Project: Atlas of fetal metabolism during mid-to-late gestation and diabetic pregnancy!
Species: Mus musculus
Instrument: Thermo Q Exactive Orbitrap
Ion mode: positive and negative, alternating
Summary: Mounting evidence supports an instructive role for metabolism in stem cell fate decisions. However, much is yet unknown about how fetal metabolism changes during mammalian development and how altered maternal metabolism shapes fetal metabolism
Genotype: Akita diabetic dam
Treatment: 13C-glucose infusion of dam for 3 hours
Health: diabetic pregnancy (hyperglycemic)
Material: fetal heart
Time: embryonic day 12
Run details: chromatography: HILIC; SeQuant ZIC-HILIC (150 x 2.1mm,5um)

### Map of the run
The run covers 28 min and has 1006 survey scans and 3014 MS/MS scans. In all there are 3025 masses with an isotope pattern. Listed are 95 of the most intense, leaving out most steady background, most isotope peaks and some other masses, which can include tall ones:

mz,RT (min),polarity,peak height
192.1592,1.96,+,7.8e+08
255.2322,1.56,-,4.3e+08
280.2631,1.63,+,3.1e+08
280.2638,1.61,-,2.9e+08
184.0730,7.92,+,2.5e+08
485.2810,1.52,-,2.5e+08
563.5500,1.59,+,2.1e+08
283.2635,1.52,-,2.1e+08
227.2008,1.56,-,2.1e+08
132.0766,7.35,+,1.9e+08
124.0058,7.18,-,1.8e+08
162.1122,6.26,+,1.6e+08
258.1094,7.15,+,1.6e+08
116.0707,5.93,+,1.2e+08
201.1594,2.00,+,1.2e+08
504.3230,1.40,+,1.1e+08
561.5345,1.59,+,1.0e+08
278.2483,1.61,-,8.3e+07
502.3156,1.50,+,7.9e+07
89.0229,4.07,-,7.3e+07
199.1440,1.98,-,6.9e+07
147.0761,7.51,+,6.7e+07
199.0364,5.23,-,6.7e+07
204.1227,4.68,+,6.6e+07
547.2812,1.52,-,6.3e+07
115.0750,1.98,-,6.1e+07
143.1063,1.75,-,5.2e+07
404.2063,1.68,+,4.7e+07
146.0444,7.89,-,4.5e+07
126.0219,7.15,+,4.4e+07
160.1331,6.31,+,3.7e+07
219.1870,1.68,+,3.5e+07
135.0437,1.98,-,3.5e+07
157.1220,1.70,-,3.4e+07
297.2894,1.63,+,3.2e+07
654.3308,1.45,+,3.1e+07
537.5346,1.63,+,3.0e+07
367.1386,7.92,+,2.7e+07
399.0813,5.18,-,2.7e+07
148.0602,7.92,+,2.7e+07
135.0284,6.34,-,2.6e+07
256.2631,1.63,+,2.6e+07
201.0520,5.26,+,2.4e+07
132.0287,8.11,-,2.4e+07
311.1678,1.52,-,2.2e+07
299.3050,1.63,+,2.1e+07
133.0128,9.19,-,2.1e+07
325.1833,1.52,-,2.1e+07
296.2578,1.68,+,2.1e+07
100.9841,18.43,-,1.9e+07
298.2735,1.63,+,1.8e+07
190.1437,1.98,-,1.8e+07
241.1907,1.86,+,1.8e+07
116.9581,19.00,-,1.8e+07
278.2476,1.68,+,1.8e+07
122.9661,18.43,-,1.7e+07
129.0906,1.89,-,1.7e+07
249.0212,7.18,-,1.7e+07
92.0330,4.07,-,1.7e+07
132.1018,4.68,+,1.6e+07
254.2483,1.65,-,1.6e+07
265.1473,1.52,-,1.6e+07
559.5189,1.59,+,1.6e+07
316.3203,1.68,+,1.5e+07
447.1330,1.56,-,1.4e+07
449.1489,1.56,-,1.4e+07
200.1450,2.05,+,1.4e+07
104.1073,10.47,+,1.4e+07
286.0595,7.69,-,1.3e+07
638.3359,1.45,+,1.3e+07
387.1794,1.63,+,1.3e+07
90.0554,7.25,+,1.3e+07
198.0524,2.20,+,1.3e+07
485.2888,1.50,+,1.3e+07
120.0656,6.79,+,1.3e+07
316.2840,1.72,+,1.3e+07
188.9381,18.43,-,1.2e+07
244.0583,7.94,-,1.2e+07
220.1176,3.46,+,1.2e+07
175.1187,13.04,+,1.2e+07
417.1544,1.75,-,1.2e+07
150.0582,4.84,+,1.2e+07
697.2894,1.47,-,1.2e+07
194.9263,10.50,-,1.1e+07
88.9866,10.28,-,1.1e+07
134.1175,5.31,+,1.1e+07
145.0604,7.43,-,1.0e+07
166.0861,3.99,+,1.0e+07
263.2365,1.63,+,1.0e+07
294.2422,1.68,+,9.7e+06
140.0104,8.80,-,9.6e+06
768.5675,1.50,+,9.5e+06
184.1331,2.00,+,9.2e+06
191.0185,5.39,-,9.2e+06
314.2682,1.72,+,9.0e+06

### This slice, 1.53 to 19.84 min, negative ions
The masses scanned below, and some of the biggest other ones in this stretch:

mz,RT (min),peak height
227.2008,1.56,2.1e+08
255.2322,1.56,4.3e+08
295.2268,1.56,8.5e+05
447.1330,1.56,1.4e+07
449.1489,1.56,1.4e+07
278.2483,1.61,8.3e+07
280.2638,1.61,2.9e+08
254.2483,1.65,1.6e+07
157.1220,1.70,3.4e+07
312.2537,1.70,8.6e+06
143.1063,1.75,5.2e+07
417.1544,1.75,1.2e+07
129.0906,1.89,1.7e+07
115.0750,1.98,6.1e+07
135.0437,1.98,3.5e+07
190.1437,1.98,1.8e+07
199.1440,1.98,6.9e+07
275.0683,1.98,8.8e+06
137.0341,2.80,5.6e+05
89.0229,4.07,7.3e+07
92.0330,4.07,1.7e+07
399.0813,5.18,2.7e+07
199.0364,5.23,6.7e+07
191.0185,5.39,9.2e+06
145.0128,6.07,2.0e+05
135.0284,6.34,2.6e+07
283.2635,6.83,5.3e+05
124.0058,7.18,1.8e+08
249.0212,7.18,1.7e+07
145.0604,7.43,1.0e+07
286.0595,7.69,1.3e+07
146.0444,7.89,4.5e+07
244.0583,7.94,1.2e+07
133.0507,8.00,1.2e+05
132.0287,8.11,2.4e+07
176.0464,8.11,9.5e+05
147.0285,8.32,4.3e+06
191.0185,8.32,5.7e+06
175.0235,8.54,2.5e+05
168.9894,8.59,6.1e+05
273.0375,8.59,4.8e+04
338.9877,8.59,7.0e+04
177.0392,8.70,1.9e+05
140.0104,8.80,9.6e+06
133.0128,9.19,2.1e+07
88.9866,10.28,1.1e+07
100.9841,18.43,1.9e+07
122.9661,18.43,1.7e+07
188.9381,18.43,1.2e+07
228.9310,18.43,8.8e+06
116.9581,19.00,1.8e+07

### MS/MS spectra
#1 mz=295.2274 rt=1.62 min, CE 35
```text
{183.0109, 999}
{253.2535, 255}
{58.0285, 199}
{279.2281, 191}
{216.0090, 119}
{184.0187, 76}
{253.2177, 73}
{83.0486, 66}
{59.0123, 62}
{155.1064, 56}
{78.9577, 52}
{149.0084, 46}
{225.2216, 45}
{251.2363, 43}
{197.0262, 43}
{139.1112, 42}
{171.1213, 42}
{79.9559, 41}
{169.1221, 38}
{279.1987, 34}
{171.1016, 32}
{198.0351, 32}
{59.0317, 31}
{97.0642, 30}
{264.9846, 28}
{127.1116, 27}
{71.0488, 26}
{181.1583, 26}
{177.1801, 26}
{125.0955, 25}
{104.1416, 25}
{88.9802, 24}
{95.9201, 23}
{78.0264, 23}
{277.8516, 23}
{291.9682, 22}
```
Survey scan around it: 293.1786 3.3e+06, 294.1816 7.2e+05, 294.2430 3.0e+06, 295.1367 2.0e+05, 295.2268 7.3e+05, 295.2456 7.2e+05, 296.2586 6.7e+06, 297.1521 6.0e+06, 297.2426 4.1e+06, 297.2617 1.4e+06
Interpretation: Ion formula probably C18H31O3-. Much of the strong signal is not assigned to this ion. The spectrum may be mixed.

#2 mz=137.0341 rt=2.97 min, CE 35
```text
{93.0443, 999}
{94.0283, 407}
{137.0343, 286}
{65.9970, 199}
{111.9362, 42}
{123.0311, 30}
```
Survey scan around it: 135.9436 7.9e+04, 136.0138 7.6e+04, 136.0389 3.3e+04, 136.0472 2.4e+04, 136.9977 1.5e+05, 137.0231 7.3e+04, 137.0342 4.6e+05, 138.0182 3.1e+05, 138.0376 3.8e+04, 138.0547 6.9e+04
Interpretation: Losses from the precursor: HNCO to 94.0283, CO2 to 93.0443.

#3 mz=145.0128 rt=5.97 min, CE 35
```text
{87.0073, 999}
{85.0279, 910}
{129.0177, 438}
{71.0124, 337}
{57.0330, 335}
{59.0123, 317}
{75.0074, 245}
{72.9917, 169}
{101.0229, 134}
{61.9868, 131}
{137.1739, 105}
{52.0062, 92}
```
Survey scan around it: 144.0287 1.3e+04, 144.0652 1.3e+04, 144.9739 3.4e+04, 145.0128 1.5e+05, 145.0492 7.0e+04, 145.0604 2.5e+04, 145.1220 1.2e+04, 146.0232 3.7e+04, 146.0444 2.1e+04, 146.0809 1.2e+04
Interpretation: Ion formula probably C5H5O5-. Much of the strong signal is not assigned to this ion. The spectrum may be mixed.

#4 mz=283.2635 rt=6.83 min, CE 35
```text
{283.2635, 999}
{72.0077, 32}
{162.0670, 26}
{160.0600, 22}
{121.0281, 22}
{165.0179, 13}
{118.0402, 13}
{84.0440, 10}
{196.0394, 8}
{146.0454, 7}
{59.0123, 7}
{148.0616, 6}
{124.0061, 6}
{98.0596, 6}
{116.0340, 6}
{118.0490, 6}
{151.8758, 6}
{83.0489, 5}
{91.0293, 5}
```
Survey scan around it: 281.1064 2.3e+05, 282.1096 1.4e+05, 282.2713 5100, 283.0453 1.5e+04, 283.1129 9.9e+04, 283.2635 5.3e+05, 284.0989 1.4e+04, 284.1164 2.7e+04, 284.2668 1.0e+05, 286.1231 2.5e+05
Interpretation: Ion formula probably C18H35O2-. This scan alone may not settle the call.

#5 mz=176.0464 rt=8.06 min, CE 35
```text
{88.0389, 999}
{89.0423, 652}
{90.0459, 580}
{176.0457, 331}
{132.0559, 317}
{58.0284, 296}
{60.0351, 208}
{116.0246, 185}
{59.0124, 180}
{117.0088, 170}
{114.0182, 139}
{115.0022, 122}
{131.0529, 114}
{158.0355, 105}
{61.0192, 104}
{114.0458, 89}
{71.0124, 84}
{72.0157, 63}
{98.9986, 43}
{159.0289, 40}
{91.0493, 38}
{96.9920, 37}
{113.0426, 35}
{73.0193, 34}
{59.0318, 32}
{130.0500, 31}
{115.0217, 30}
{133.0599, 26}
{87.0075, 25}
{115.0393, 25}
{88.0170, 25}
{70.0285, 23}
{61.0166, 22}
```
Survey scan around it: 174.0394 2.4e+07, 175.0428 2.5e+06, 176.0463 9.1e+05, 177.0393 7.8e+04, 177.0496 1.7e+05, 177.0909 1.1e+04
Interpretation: Losses from the precursor: H2O to 158.0355, C3H2O3 to 90.0459.

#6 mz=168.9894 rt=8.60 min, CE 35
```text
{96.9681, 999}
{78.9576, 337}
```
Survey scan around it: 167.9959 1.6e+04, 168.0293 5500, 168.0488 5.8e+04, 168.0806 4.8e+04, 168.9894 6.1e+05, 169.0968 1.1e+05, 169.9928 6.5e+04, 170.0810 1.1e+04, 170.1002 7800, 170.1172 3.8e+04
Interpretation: Likely Dihydroxyacetone phosphate, O=C(CO)COP(=O)(O)O (C3H7O6P, [M-H]-). Much of the strong signal is not assigned to this ion.

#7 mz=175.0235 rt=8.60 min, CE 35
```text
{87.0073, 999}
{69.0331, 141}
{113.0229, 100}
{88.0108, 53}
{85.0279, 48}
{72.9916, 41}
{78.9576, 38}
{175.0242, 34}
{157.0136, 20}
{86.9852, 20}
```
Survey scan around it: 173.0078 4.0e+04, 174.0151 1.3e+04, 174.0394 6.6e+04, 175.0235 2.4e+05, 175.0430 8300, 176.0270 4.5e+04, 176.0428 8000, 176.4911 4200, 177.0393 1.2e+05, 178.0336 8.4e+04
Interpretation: Ion formula C6H7O6-; adduct and structure open.

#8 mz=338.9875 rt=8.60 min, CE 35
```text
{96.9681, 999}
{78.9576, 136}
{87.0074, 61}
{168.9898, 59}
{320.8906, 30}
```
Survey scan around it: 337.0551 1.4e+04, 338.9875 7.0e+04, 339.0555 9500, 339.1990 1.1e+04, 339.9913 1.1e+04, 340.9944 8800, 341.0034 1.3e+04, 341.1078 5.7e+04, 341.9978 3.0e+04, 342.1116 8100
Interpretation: Ion formula probably C6H13O12P2-. This scan alone may not settle the call. Much of the strong signal is not assigned to this ion.

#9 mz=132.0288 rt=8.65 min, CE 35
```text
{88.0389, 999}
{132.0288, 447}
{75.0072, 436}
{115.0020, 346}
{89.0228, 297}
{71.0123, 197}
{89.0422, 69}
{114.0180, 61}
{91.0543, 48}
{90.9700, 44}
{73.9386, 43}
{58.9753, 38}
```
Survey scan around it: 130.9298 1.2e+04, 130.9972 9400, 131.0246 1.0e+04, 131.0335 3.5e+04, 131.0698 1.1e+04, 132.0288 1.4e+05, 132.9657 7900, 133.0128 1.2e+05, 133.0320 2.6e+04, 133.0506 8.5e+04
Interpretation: Losses from the precursor: NH3 to 115.0020, HNCO to 89.0228, CO2 to 88.0389.

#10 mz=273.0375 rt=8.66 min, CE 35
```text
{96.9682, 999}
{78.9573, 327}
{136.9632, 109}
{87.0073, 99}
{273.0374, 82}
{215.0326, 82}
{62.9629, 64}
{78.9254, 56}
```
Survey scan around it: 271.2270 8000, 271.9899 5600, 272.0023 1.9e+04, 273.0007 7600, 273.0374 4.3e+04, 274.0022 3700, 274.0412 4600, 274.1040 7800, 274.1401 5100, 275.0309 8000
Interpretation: Ion formula C7H14O9P-; adduct and structure open. This scan alone may not settle the call.

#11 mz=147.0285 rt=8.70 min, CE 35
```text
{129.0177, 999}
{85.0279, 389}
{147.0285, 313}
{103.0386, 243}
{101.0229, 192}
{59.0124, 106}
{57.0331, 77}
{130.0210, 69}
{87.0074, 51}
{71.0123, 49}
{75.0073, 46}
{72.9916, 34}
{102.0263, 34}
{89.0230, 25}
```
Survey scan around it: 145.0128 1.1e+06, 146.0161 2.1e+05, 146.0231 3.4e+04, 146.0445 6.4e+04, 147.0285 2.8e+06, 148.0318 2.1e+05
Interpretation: Ion formula C5H7O5-; adduct and structure open.

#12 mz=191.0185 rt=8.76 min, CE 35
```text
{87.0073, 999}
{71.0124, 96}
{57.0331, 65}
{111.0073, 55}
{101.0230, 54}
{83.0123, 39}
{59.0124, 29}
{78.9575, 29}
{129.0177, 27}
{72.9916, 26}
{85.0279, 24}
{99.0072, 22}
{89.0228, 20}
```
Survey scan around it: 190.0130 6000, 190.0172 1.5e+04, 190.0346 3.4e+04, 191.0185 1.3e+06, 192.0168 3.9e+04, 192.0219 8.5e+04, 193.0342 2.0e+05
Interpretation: Ion formula C6H7O7-; adduct and structure open.

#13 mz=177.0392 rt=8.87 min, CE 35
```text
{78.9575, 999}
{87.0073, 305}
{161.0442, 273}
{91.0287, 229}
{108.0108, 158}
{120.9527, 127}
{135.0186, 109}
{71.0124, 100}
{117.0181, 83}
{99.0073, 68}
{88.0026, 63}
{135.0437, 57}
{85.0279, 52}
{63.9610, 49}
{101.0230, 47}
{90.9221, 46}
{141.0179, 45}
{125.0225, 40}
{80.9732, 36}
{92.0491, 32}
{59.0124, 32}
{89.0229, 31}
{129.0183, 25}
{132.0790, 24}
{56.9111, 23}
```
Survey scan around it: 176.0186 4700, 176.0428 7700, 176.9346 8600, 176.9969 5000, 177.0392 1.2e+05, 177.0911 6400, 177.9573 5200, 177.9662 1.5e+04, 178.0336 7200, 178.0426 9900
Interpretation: Ion formula probably C6H9O6-. Another ion of the same compound would help confirm this. Much of the strong signal is not assigned to this ion.

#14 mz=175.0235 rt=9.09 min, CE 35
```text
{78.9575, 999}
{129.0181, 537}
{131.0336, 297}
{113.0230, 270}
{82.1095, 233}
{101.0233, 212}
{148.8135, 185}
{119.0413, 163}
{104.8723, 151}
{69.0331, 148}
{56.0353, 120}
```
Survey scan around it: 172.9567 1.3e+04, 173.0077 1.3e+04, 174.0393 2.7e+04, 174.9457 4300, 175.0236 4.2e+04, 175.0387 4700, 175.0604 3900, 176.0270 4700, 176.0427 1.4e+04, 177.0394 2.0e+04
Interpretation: Ion formula C6H7O6-; adduct and structure open. This scan alone may not settle the call. Much of the strong signal is not assigned to this ion.

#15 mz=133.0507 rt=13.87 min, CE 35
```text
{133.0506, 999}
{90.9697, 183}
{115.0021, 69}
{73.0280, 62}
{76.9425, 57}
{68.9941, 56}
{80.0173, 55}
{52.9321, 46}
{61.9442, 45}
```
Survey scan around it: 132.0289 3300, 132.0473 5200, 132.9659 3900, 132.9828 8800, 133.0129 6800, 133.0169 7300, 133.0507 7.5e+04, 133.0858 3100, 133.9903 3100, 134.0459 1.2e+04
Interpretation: Ion formula probably C5H9O4-. This scan alone may not settle the call.

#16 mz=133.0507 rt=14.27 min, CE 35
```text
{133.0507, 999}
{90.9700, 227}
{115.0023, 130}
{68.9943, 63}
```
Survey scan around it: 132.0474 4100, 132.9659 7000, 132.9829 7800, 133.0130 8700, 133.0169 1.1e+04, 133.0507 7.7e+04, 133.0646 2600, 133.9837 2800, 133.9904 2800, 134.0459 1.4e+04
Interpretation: Ion formula probably C5H9O4-. This scan alone may not settle the call.

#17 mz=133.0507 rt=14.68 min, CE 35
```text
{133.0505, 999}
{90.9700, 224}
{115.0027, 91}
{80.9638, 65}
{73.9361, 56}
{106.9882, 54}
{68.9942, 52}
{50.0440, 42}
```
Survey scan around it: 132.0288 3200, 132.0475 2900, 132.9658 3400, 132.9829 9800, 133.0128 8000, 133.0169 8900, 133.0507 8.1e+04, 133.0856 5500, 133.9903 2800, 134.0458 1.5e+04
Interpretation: Ion formula probably C5H9O4-. This scan alone may not settle the call.

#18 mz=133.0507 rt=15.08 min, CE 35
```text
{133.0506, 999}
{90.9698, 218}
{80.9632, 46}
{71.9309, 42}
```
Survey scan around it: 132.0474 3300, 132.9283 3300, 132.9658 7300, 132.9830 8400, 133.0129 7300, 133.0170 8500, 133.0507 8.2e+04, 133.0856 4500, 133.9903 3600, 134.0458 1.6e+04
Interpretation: Ion formula probably C5H9O4-.

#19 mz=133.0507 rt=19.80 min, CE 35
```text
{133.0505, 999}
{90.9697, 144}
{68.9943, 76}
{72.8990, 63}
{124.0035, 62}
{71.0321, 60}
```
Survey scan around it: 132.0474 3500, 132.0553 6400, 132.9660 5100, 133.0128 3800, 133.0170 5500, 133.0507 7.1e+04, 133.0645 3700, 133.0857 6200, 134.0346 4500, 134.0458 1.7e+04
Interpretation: Ion formula probably C5H9O4-.

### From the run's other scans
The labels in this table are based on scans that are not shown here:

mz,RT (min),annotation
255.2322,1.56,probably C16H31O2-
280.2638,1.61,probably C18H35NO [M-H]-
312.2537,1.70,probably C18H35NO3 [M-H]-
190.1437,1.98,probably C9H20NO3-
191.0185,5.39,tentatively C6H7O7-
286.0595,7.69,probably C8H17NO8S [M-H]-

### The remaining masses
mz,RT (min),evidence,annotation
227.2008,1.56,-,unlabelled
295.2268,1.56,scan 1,tentatively C18H31O3- (the spectrum may be mixed)
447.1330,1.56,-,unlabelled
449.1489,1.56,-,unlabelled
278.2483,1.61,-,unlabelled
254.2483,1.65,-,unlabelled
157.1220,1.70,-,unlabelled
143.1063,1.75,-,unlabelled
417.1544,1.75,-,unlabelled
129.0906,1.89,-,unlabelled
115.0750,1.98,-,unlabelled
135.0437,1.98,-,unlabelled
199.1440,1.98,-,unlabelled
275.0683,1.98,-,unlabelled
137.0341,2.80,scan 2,unlabelled
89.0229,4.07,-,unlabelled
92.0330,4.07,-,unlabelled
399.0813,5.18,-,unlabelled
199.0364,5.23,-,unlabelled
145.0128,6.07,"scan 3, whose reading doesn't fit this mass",unlabelled
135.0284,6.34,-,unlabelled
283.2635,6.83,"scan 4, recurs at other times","tentatively C18H35O2- (perhaps background, or a peak's tail)"
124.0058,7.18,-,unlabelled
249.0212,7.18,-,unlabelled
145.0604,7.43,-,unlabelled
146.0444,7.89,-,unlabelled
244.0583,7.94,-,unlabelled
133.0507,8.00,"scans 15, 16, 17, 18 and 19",tentatively C5H9O4-
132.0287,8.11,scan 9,unlabelled
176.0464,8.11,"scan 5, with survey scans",probably an isotope peak of 174.0394
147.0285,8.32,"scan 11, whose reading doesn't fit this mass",unlabelled
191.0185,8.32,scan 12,probably C6H7O7-
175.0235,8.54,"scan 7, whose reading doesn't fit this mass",unlabelled
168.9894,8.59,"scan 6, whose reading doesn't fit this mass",unlabelled
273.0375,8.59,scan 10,probably C7H14O9P-
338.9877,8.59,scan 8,tentatively C6H13O12P2- (the spectrum may be mixed)
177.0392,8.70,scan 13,tentatively C6H9O6- (the spectrum may be mixed)
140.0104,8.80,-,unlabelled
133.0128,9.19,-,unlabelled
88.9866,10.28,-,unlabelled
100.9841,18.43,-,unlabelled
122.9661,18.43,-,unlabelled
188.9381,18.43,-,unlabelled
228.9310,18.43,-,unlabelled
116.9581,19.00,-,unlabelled